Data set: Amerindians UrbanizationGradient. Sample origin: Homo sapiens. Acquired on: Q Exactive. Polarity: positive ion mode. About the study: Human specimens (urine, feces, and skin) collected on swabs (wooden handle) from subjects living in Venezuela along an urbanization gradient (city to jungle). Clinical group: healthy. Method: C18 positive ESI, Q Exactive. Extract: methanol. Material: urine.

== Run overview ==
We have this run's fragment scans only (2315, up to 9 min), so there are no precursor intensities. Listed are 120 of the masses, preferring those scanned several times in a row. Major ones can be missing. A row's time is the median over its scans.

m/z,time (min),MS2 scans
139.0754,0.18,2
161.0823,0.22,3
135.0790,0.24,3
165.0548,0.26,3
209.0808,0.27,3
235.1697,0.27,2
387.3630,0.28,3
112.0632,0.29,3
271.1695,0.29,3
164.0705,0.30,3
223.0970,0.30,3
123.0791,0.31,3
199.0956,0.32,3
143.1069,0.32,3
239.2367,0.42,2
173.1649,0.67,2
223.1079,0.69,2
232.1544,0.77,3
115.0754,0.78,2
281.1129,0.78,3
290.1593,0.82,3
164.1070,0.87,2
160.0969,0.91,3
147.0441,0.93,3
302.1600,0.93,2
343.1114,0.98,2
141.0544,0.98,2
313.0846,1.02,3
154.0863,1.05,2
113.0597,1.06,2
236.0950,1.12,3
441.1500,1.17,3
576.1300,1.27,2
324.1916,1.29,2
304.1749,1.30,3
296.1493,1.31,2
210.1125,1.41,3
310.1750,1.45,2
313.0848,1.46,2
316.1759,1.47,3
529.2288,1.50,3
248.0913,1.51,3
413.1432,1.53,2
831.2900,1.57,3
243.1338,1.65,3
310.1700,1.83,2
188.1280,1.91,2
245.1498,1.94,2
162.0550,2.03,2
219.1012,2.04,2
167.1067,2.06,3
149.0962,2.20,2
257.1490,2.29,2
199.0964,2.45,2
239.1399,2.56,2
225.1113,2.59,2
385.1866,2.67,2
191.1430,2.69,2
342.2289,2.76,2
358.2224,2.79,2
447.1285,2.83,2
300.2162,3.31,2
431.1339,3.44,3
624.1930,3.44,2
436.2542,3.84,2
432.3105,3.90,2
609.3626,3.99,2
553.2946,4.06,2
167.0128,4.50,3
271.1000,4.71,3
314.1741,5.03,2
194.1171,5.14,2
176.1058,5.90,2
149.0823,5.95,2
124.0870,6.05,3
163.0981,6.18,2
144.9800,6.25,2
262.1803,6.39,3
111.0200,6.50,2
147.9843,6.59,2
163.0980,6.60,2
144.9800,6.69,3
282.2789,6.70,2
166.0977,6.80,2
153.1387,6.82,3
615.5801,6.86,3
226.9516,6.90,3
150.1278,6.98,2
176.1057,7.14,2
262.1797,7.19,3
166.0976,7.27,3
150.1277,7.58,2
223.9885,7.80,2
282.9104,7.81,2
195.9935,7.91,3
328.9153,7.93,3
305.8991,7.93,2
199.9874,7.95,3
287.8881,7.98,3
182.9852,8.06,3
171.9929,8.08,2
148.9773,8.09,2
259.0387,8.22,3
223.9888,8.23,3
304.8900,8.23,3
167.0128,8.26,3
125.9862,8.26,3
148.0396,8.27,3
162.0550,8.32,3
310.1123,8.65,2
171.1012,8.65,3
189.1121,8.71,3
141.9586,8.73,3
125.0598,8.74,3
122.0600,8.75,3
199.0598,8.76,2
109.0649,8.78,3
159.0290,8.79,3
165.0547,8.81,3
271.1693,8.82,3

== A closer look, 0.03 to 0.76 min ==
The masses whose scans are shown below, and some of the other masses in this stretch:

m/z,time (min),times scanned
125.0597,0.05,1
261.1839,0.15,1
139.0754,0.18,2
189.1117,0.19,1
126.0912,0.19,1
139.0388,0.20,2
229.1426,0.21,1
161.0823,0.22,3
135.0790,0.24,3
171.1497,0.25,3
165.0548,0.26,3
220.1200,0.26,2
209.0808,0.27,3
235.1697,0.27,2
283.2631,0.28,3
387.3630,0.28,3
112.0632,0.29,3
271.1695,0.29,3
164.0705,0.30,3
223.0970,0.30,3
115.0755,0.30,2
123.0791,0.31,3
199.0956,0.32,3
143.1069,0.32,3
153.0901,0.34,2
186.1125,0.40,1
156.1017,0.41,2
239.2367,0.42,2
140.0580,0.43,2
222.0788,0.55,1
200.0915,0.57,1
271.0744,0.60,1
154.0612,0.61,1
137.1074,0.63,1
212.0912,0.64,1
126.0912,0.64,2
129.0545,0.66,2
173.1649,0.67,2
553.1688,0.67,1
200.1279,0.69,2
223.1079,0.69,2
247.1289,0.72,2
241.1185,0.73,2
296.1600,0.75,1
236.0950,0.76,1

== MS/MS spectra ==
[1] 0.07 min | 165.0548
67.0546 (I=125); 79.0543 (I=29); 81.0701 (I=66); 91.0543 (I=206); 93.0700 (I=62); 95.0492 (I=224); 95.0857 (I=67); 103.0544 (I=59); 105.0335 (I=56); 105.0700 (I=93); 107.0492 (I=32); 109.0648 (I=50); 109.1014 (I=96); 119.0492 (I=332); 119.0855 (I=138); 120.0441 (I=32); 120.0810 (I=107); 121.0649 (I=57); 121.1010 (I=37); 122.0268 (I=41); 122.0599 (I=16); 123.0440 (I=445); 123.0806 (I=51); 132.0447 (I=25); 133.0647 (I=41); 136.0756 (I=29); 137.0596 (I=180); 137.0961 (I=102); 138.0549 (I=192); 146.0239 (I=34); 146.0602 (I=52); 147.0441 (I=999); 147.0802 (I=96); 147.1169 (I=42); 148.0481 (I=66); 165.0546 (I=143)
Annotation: Precursor ion composition C9H9O3+; no structure assigned.
Peak assignments: 165.0546 = C9H9O3+ precursor | 147.0441 = C9H7O2+ loss of H2O | 137.0596 = C8H9O2+ loss of CO | 123.0440 = C7H7O2+ loss of C2H2O | 121.0649 = C8H9O+ loss of CO2 | 119.0492 = C8H7O+ loss of CH2O2 | 109.0648 = C7H9O+ loss of C2O2 | 105.0335 = C7H5O+ loss of C2H4O2 | 103.0544 = C8H7+ loss of CH2O3 | 95.0492 = C6H7O+ loss of C3H2O2 | 93.0700 = C7H9+ loss of C2O3 | 91.0543 = C7H7+ loss of C2H2O3 | 81.0701 = C6H9+ loss of C3O3 | 67.0546 = C5H7+ loss of C4H2O3

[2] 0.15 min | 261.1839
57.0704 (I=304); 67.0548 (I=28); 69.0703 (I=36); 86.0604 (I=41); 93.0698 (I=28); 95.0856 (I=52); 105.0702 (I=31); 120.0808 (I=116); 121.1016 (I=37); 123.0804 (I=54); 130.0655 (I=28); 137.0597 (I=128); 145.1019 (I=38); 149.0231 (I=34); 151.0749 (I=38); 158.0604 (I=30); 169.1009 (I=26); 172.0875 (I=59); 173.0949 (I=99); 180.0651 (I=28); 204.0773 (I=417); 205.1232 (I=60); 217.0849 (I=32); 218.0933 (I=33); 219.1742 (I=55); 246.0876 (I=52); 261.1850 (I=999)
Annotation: Mass differences fit C2H2O to 219.1742. Small ions: 145.1019 C11H13+, 123.0804 C8H11O+, 121.1016 C9H13+, 105.0702 C8H9+, 95.0856 C7H11+, 93.0698 C7H9+, 69.0703 C5H9+, 67.0548 C5H7+, 57.0704 C4H9+. No confident formula. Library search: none.

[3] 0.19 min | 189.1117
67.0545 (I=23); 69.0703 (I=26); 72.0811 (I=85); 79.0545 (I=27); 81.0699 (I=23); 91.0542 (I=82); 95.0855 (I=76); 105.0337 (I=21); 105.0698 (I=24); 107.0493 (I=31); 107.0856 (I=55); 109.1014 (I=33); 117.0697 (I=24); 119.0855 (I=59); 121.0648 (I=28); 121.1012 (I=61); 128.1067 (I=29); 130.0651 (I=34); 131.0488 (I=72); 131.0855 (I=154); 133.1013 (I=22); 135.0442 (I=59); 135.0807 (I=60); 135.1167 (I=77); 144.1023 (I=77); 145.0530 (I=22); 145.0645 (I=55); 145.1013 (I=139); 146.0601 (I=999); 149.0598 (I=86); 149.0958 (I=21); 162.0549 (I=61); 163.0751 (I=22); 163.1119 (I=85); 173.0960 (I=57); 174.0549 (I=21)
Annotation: Tentative composition C9H17O4+. This scan alone may not settle the call. Much of the strong signal is not assigned to this ion.

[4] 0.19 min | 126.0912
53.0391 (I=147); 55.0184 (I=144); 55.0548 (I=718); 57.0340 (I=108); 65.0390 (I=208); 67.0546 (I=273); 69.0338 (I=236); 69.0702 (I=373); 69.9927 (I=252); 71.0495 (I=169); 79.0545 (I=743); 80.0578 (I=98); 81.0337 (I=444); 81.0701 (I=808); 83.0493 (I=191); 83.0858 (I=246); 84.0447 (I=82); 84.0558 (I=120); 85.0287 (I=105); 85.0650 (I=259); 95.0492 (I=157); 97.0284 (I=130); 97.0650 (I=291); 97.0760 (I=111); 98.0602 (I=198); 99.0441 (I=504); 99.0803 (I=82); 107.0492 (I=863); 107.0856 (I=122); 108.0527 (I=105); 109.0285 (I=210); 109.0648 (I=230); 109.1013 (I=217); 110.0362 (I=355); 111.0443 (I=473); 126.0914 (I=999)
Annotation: Composition C7H12NO+; not identified further.
Peak assignments: 126.0914 = C7H12NO+ precursor | 109.0648 = C7H9O+ loss of NH3 | 99.0803 = C6H11O+ loss of HCN | 98.0602 = C5H8NO+ loss of C2H4 | 97.0650 = C6H9O+ loss of CH3N | 95.0492 = C6H7O+ loss of CH5N | 85.0650 = C5H9O+ loss of C2H3N | 84.0447 = C4H6NO+ loss of C3H6 | 83.0858 = C6H11+ loss of HNCO | 83.0493 = C5H7O+ loss of C2H5N | 81.0701 = C6H9+ loss of CH3NO | 81.0337 = C5H5O+ loss of C2H7N | 79.0545 = C6H7+ loss of CH5NO | 71.0495 = C4H7O+ loss of C3H5N | 69.0702 = C5H9+ loss of C2H3NO | 69.0338 = C4H5O+ loss of C3H7N | 67.0546 = C5H7+ loss of C2H5NO | 65.0390 = C5H5+ loss of C2H7NO | 57.0340 = C3H5O+ loss of C4H7N | 55.0548 = C4H7+ loss of C3H5NO | 55.0184 = C3H3O+ loss of C4H9N | 53.0391 = C4H5+ loss of C3H7NO

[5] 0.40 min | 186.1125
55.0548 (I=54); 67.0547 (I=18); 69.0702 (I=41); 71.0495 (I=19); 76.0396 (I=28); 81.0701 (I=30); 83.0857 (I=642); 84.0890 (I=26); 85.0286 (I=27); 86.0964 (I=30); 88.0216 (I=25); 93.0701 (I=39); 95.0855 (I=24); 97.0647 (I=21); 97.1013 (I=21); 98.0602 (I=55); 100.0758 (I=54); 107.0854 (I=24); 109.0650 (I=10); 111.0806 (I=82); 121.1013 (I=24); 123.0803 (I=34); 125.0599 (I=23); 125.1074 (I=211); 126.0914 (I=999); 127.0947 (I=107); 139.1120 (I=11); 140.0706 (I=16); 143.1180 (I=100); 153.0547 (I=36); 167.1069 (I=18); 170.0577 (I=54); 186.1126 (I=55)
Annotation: Composition C9H16NO3+; not identified further.
Peak assignments: 186.1126 = C9H16NO3+ precursor | 126.0914 = C7H12NO+ loss of C2H4O2 | 111.0806 = C7H11O+ loss of C2H5NO2 | 100.0758 = C5H10NO+ loss of C4H6O2 | 98.0602 = C5H8NO+ loss of C4H8O2 | 83.0857 = C6H11+ | 69.0702 = C5H9+ | 55.0548 = C4H7+

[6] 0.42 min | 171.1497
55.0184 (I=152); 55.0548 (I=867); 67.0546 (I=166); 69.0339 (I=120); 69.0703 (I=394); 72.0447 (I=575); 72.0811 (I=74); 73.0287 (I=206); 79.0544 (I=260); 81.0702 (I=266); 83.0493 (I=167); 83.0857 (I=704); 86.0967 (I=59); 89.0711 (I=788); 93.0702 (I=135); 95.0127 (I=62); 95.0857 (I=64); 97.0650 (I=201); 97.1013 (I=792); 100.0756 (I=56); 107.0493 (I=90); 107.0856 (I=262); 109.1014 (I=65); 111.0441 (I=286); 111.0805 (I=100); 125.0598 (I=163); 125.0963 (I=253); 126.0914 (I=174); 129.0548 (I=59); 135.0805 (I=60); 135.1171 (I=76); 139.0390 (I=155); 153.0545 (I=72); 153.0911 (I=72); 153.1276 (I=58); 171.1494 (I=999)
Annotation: Composition C9H19N2O+; not identified further.
Peak assignments: 171.1494 = C9H19N2O+ precursor | 126.0914 = C7H12NO+ loss of C2H7N | 125.0963 = C8H13O+ loss of CH6N2 | 111.0805 = C7H11O+ loss of C2H8N2 | 109.1014 = C8H13+ loss of CH6N2O | 107.0856 = C8H11+ | 100.0756 = C5H10NO+ loss of C4H9N | 97.1013 = C7H13+ loss of C2H6N2O | 97.0650 = C6H9O+ loss of C3H10N2 | 95.0857 = C7H11+ loss of C2H8N2O | 93.0702 = C7H9+ | 89.0711 = C3H9N2O+ loss of C6H10 | 86.0967 = C5H12N+ loss of C4H7NO | 83.0857 = C6H11+ loss of C3H8N2O | 83.0493 = C5H7O+ loss of C4H12N2 | 81.0702 = C6H9+ loss of C3H10N2O | 79.0544 = C6H7+ | 72.0811 = C4H10N+ loss of C5H9NO | 72.0447 = C3H6NO+ loss of C6H13N | 69.0703 = C5H9+ | 69.0339 = C4H5O+ | 67.0546 = C5H7+ | 55.0548 = C4H7+ | 55.0184 = C3H3O+

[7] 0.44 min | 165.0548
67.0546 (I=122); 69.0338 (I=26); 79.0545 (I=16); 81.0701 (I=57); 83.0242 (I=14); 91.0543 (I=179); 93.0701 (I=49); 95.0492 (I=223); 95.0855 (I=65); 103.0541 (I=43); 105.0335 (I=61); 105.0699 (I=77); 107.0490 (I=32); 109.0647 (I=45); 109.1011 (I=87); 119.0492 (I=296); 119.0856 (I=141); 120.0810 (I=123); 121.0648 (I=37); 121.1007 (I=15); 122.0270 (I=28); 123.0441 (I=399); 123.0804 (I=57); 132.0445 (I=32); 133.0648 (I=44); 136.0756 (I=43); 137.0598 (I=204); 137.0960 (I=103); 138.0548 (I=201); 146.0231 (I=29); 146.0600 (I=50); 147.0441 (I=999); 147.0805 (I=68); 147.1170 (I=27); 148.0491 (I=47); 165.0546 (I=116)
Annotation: Formula only (level 4): ion C9H9O3+; adduct uncertain.
Peak assignments: 165.0546 = C9H9O3+ precursor | 147.0441 = C9H7O2+ loss of H2O | 137.0598 = C8H9O2+ loss of CO | 123.0441 = C7H7O2+ loss of C2H2O | 119.0492 = C8H7O+ loss of CH2O2 | 109.0647 = C7H9O+ loss of C2O2 | 105.0335 = C7H5O+ loss of C2H4O2 | 103.0541 = C8H7+ loss of CH2O3 | 95.0492 = C6H7O+ loss of C3H2O2 | 93.0701 = C7H9+ loss of C2O3 | 91.0543 = C7H7+ loss of C2H2O3 | 81.0701 = C6H9+ loss of C3O3 | 67.0546 = C5H7+ loss of C4H2O3

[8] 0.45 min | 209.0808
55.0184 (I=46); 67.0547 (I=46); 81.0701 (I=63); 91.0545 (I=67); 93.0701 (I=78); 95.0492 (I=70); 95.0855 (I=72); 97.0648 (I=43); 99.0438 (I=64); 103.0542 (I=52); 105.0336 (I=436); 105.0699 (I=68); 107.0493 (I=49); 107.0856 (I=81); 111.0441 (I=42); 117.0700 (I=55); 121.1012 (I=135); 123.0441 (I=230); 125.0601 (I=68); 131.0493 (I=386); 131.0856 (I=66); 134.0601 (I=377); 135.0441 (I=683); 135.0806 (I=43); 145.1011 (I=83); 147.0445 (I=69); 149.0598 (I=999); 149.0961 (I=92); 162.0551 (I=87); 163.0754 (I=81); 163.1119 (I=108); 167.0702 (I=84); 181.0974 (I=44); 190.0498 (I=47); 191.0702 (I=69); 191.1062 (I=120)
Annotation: Composition C11H13O4+; not identified further.
Peak assignments: 191.0702 = C11H11O3+ loss of H2O | 167.0702 = C9H11O3+ loss of C2H2O | 163.0754 = C10H11O2+ loss of CH2O2 | 149.0598 = C9H9O2+ loss of C2H4O2 | 147.0445 = C9H7O2+ loss of C2H6O2 | 135.0806 = C9H11O+ loss of C2H2O3 | 135.0441 = C8H7O2+ loss of C3H6O2 | 131.0856 = C10H11+ loss of CH2O4 | 131.0493 = C9H7O+ loss of C2H6O3 | 125.0601 = C7H9O2+ loss of C4H4O2 | 123.0441 = C7H7O2+ loss of C4H6O2 | 121.1012 = C9H13+ loss of C2O4 | 117.0700 = C9H9+ loss of C2H4O4 | 111.0441 = C6H7O2+ loss of C5H6O2 | 107.0856 = C8H11+ | 107.0493 = C7H7O+ | 105.0699 = C8H9+ | 105.0336 = C7H5O+ | 103.0542 = C8H7+ | 99.0438 = C5H7O2+ | 97.0648 = C6H9O+ | 95.0855 = C7H11+ | 95.0492 = C6H7O+ | 93.0701 = C7H9+ | 91.0545 = C7H7+ | 81.0701 = C6H9+ | 67.0547 = C5H7+ | 55.0184 = C3H3O+

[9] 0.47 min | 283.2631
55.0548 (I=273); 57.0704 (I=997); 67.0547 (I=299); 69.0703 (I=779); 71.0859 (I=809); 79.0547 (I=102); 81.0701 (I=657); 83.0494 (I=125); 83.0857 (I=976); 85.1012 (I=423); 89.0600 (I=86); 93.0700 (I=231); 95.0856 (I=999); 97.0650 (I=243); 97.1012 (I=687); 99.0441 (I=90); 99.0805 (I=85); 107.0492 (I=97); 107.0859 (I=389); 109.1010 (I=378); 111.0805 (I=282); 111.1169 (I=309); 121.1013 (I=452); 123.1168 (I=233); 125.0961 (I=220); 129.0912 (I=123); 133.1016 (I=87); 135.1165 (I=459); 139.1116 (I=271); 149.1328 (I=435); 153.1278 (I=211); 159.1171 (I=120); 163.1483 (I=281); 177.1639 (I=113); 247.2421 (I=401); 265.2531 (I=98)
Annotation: Composition C18H35O2+; not identified further.
Peak assignments: 265.2531 = C18H33O+ loss of H2O | 247.2421 = C18H31+ loss of 2 H2O | 153.1278 = C10H17O+ | 149.1328 = C11H17+ | 139.1116 = C9H15O+ | 135.1165 = C10H15+ | 133.1016 = C10H13+ | 129.0912 = C7H13O2+ | 125.0961 = C8H13O+ | 123.1168 = C9H15+ | 121.1013 = C9H13+ | 111.1169 = C8H15+ | 111.0805 = C7H11O+ | 109.1010 = C8H13+ | 107.0859 = C8H11+ | 99.0805 = C6H11O+ | 99.0441 = C5H7O2+ | 97.1012 = C7H13+ | 97.0650 = C6H9O+ | 95.0856 = C7H11+ | 93.0700 = C7H9+ | 85.1012 = C6H13+ | 83.0857 = C6H11+ | 83.0494 = C5H7O+ | 81.0701 = C6H9+ | 79.0547 = C6H7+ | 71.0859 = C5H11+ | 69.0703 = C5H9+ | 67.0547 = C5H7+ | 57.0704 = C4H9+ | 55.0548 = C4H7+

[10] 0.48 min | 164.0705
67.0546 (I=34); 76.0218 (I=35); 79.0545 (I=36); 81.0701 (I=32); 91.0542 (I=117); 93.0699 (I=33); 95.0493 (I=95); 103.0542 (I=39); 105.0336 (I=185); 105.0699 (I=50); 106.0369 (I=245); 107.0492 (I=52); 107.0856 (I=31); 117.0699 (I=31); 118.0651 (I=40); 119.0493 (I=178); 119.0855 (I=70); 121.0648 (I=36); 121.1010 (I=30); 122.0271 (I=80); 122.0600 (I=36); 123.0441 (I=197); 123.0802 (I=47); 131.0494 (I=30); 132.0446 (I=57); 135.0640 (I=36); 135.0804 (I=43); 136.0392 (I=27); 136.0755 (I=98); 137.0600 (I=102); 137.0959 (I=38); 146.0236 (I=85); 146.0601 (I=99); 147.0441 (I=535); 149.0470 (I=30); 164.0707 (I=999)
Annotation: Composition C9H10NO2+; not identified further.
Peak assignments: 164.0707 = C9H10NO2+ precursor | 147.0441 = C9H7O2+ loss of NH3 | 146.0601 = C9H8NO+ loss of H2O | 137.0600 = C8H9O2+ loss of HCN | 136.0755 = C8H10NO+ loss of CO | 136.0392 = C7H6NO2+ loss of C2H4 | 132.0446 = C8H6NO+ loss of CH4O | 123.0441 = C7H7O2+ loss of C2H3N | 122.0600 = C7H8NO+ loss of C2H2O | 121.0648 = C8H9O+ loss of HNCO | 119.0493 = C8H7O+ loss of CH3NO | 118.0651 = C8H8N+ loss of CH2O2 | 107.0492 = C7H7O+ loss of C2H3NO | 105.0699 = C8H9+ loss of CHNO2 | 105.0336 = C7H5O+ loss of C2H5NO | 103.0542 = C8H7+ loss of CH3NO2 | 95.0493 = C6H7O+ loss of C3H3NO | 93.0699 = C7H9+ loss of C2HNO2 | 91.0542 = C7H7+ loss of C2H3NO2 | 81.0701 = C6H9+ loss of C3HNO2 | 79.0545 = C6H7+ loss of C3H3NO2 | 67.0546 = C5H7+ loss of C4H3NO2

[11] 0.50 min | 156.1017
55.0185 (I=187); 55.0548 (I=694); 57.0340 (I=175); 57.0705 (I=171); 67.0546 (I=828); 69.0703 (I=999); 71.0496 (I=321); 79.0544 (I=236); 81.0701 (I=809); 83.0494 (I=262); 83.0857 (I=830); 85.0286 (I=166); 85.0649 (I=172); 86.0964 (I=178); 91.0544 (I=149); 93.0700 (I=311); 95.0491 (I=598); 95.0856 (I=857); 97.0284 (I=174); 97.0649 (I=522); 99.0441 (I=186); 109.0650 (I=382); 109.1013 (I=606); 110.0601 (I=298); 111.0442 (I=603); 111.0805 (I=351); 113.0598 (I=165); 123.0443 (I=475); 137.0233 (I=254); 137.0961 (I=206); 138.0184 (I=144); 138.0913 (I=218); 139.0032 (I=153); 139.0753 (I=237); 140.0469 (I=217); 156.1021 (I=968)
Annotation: Composition C8H14NO2+; not identified further.
Peak assignments: 156.1021 = C8H14NO2+ precursor | 139.0753 = C8H11O2+ loss of NH3 | 138.0913 = C8H12NO+ loss of H2O | 113.0598 = C6H9O2+ loss of C2H5N | 111.0805 = C7H11O+ loss of CH3NO | 111.0442 = C6H7O2+ loss of C2H7N | 110.0601 = C6H8NO+ loss of C2H6O | 109.0650 = C7H9O+ loss of CH5NO | 99.0441 = C5H7O2+ loss of C3H7N | 97.0649 = C6H9O+ loss of C2H5NO | 97.0284 = C5H5O2+ loss of C3H9N | 95.0856 = C7H11+ loss of CH3NO2 | 95.0491 = C6H7O+ loss of C2H7NO | 93.0700 = C7H9+ loss of CH5NO2 | 91.0544 = C7H7+ | 86.0964 = C5H12N+ loss of C3H2O2 | 85.0649 = C5H9O+ loss of C3H5NO | 85.0286 = C4H5O2+ loss of C4H9N | 83.0857 = C6H11+ loss of C2H3NO2 | 83.0494 = C5H7O+ loss of C3H7NO | 81.0701 = C6H9+ loss of C2H5NO2 | 79.0544 = C6H7+ loss of C2H7NO2 | 71.0496 = C4H7O+ loss of C4H7NO | 69.0703 = C5H9+ loss of C3H5NO2 | 67.0546 = C5H7+ loss of C3H7NO2 | 57.0705 = C4H9+ loss of C4H5NO2 | 57.0340 = C3H5O+ loss of C5H9NO | 55.0548 = C4H7+ | 55.0185 = C3H3O+

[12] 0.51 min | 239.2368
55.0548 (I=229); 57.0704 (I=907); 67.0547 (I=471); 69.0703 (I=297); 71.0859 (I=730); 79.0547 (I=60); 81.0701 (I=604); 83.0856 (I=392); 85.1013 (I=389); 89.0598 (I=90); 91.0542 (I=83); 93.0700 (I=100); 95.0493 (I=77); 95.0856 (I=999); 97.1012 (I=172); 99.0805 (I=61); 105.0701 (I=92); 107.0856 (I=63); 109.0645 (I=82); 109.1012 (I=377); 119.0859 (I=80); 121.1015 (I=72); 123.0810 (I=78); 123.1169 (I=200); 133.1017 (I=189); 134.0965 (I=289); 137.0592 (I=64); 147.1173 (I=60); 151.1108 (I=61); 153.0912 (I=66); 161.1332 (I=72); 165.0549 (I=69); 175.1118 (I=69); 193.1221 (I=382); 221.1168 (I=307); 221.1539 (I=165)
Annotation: Composition C16H31O+; not identified further.
Peak assignments: 123.1169 = C9H15+ | 121.1015 = C9H13+ | 109.1012 = C8H13+ | 107.0856 = C8H11+ | 99.0805 = C6H11O+ | 97.1012 = C7H13+ | 95.0856 = C7H11+ | 93.0700 = C7H9+ | 85.1013 = C6H13+ | 83.0856 = C6H11+ | 81.0701 = C6H9+ | 79.0547 = C6H7+ | 71.0859 = C5H11+ | 69.0703 = C5H9+ | 67.0547 = C5H7+ | 57.0704 = C4H9+ | 55.0548 = C4H7+

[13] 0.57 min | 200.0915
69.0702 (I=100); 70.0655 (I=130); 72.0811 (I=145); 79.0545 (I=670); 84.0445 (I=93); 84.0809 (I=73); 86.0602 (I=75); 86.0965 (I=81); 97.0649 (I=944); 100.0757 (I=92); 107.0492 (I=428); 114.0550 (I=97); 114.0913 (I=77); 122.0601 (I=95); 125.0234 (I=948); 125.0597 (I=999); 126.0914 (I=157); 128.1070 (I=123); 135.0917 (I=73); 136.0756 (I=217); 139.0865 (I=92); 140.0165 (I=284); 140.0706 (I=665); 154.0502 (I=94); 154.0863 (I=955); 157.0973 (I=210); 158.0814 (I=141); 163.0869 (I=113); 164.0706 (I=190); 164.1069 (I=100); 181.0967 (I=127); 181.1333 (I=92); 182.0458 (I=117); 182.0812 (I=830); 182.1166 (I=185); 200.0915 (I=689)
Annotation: Composition C9H14NO4+; not identified further.
Peak assignments: 200.0915 = C9H14NO4+ precursor | 182.0812 = C9H12NO3+ loss of H2O | 164.0706 = C9H10NO2+ loss of 2 H2O | 158.0814 = C7H12NO3+ loss of C2H2O | 154.0863 = C8H12NO2+ loss of CH2O2 | 154.0502 = C7H8NO3+ loss of C2H6O | 140.0706 = C7H10NO2+ loss of C2H4O2 | 136.0756 = C8H10NO+ loss of CH2O2 + H2O | 128.1070 = C7H14NO+ loss of C2O3 | 126.0914 = C7H12NO+ loss of C2H2O3 | 125.0597 = C7H9O2+ loss of C2H5NO2 | 125.0234 = C6H5O3+ loss of C3H9NO | 122.0601 = C7H8NO+ loss of C2H6O3 | 114.0913 = C6H12NO+ loss of C3H2O3 | 114.0550 = C5H8NO2+ loss of C4H6O2 | 107.0492 = C7H7O+ loss of C2H7NO3 | 100.0757 = C5H10NO+ | 97.0649 = C6H9O+ | 86.0965 = C5H12N+ | 86.0602 = C4H8NO+ | 84.0809 = C5H10N+ | 84.0445 = C4H6NO+ | 79.0545 = C6H7+ | 72.0811 = C4H10N+ | 70.0655 = C4H8N+ | 69.0702 = C5H9+

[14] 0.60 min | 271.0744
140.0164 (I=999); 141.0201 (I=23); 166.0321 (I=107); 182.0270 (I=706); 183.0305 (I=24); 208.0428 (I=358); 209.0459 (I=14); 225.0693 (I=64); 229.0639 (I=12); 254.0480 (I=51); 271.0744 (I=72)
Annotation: Composition C11H15N2O4S+; not identified further.
Peak assignments: 271.0744 = C11H15N2O4S+ precursor | 254.0480 = C11H12NO4S+ loss of NH3 | 225.0693 = C10H13N2O2S+ loss of CH2O2 | 208.0428 = C10H10NO2S+ loss of CH5NO2 | 182.0270 = C8H8NO2S+ loss of C3H7NO2 | 166.0321 = C8H8NOS+ | 140.0164 = C6H6NOS+

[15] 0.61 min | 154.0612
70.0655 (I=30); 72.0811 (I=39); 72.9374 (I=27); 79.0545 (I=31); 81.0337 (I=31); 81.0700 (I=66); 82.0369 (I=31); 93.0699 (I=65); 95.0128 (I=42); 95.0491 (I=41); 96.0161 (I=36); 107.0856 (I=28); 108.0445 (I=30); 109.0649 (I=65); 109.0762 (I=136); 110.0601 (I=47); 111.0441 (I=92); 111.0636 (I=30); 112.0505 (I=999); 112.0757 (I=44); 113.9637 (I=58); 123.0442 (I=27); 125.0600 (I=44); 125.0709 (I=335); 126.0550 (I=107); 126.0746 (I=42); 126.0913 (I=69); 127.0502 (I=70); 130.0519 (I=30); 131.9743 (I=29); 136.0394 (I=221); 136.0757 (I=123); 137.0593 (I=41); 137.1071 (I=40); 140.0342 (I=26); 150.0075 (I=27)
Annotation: Tentative composition C6H8N3O2+. The call may need more than this one scan.
Possible structures for C6H7N3O2 [M+H]+ (probability): N-(2-oxo-1H-pyrimidin-6-yl)acetamide, CC(=O)Nc1ccnc(=O)[nH]1 (0.36) | other (0.64)
Peak assignments: 127.0502 = C5H7N2O2+ loss of HCN | 112.0505 = C4H6N3O+ loss of C2H2O | 95.0128 = C5H3O2+ loss of CH5N3

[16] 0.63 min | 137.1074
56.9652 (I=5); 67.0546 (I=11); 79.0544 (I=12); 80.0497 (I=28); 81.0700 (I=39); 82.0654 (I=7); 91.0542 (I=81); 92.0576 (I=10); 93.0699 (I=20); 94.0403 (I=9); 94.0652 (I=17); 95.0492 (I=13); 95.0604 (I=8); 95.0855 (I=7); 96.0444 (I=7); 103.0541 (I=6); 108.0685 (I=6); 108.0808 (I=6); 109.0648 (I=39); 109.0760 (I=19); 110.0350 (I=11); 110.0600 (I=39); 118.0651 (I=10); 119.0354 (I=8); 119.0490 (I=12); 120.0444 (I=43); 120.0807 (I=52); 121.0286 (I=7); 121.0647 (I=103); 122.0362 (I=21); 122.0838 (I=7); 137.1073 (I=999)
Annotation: Likely formula C8H12N2 ([M+H]+, ion C8H13N2+).

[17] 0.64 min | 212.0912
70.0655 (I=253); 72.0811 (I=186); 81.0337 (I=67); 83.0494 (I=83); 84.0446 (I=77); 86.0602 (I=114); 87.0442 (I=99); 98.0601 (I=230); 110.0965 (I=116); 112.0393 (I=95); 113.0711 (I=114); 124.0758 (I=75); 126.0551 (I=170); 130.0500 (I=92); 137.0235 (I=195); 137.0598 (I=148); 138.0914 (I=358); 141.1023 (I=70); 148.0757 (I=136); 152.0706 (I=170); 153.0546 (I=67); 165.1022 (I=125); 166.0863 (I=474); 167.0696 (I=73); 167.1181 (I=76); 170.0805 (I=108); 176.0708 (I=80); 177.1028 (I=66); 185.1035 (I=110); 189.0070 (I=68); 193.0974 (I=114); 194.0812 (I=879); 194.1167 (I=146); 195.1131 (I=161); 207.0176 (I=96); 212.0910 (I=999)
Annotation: Likely formula C10H13NO4 ([M+H]+, ion C10H14NO4+).
Possible structures for C10H13NO4 [M+H]+ (probability): 2,3-dihydroxy-N-(3-hydroxypropyl)benzamide, O=C(NCCCO)c1cccc(O)c1O (0.06) | 2,5-dihydroxy-N-(2-hydroxypropyl)benzamide, CC(O)CNC(=O)c1cc(O)ccc1O (0.05) | other (0.89)
Peak assignments: 212.0910 = C10H14NO4+ precursor | 194.0812 = C10H12NO3+ loss of H2O | 176.0708 = C10H10NO2+ loss of 2 H2O | 170.0805 = C8H12NO3+ loss of C2H2O | 167.0696 = C9H11O3+ loss of CH3NO | 166.0863 = C9H12NO2+ loss of CH2O2 | 153.0546 = C8H9O3+ loss of C2H5NO | 152.0706 = C8H10NO2+ loss of C2H4O2 | 148.0757 = C9H10NO+ loss of CH2O2 + H2O | 138.0914 = C8H12NO+ loss of C2H2O3 | 137.0598 = C8H9O2+ loss of C2H5NO2 | 137.0235 = C7H5O3+ loss of C3H9NO | 130.0500 = C5H8NO3+ loss of C5H6O | 126.0551 = C6H8NO2+ loss of C4H6O2 | 124.0758 = C7H10NO+ loss of C3H4O3 | 112.0393 = C5H6NO2+ | 110.0965 = C7H12N+ | 98.0601 = C5H8NO+ | 87.0442 = C4H7O2+ | 86.0602 = C4H8NO+ | 84.0446 = C4H6NO+ | 83.0494 = C5H7O+ | 81.0337 = C5H5O+ | 72.0811 = C4H10N+ | 70.0655 = C4H8N+

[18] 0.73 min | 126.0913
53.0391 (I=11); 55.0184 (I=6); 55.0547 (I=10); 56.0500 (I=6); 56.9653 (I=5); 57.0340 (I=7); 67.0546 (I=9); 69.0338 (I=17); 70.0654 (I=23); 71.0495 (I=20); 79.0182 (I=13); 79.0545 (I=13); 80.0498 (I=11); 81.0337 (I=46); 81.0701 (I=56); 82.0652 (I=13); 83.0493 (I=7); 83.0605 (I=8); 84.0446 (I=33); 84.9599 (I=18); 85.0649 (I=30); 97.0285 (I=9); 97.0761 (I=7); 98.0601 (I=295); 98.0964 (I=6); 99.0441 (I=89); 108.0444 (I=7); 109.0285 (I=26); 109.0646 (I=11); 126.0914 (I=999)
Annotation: Composition C7H12NO+; not identified further. Possibly formed in the source.
Peak assignments: 126.0914 = C7H12NO+ precursor | 98.0601 = C5H8NO+ loss of C2H4 | 85.0649 = C5H9O+ loss of C2H3N | 84.0446 = C4H6NO+ loss of C3H6 | 82.0652 = C5H8N+ loss of C2H4O | 81.0701 = C6H9+ loss of CH3NO | 81.0337 = C5H5O+ loss of C2H7N | 79.0545 = C6H7+ loss of CH5NO | 71.0495 = C4H7O+ loss of C3H5N | 70.0654 = C4H8N+ loss of C3H4O | 69.0338 = C4H5O+ loss of C3H7N

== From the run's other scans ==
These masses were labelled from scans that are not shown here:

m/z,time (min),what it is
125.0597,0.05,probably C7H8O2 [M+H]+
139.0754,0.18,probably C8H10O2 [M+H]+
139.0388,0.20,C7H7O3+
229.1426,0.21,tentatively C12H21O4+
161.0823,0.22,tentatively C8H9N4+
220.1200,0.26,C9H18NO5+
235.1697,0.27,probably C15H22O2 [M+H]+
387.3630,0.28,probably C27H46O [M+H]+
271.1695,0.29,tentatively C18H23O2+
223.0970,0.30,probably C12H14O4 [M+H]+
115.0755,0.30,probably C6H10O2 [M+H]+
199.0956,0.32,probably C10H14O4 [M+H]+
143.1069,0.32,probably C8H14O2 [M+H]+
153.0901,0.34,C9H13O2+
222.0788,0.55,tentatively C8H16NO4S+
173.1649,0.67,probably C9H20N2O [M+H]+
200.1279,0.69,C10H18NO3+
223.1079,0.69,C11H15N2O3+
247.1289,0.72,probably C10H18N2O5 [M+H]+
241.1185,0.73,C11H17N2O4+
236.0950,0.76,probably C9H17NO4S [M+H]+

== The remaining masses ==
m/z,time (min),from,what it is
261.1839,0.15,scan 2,not assigned
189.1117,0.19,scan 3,tentatively C9H17O4+ (the spectrum may be mixed)
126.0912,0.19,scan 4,C7H12NO+
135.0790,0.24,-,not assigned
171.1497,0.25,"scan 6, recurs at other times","C9H19N2O+ (perhaps background, or a peak's tail)"
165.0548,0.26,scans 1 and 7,C9H9O3+
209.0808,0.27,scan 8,C11H13O4+
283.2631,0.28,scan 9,C18H35O2+
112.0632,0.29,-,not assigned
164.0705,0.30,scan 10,C9H10NO2+
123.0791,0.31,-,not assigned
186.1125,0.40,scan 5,C9H16NO3+
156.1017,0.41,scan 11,C8H14NO2+
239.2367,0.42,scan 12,C16H31O+
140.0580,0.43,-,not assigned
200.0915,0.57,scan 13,C9H14NO4+
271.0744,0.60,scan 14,C11H15N2O4S+
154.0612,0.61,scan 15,tentatively C6H8N3O2+
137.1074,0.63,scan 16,probably C8H12N2 [M+H]+
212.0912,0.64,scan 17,probably C10H13NO4 [M+H]+
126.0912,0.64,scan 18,C7H12NO+
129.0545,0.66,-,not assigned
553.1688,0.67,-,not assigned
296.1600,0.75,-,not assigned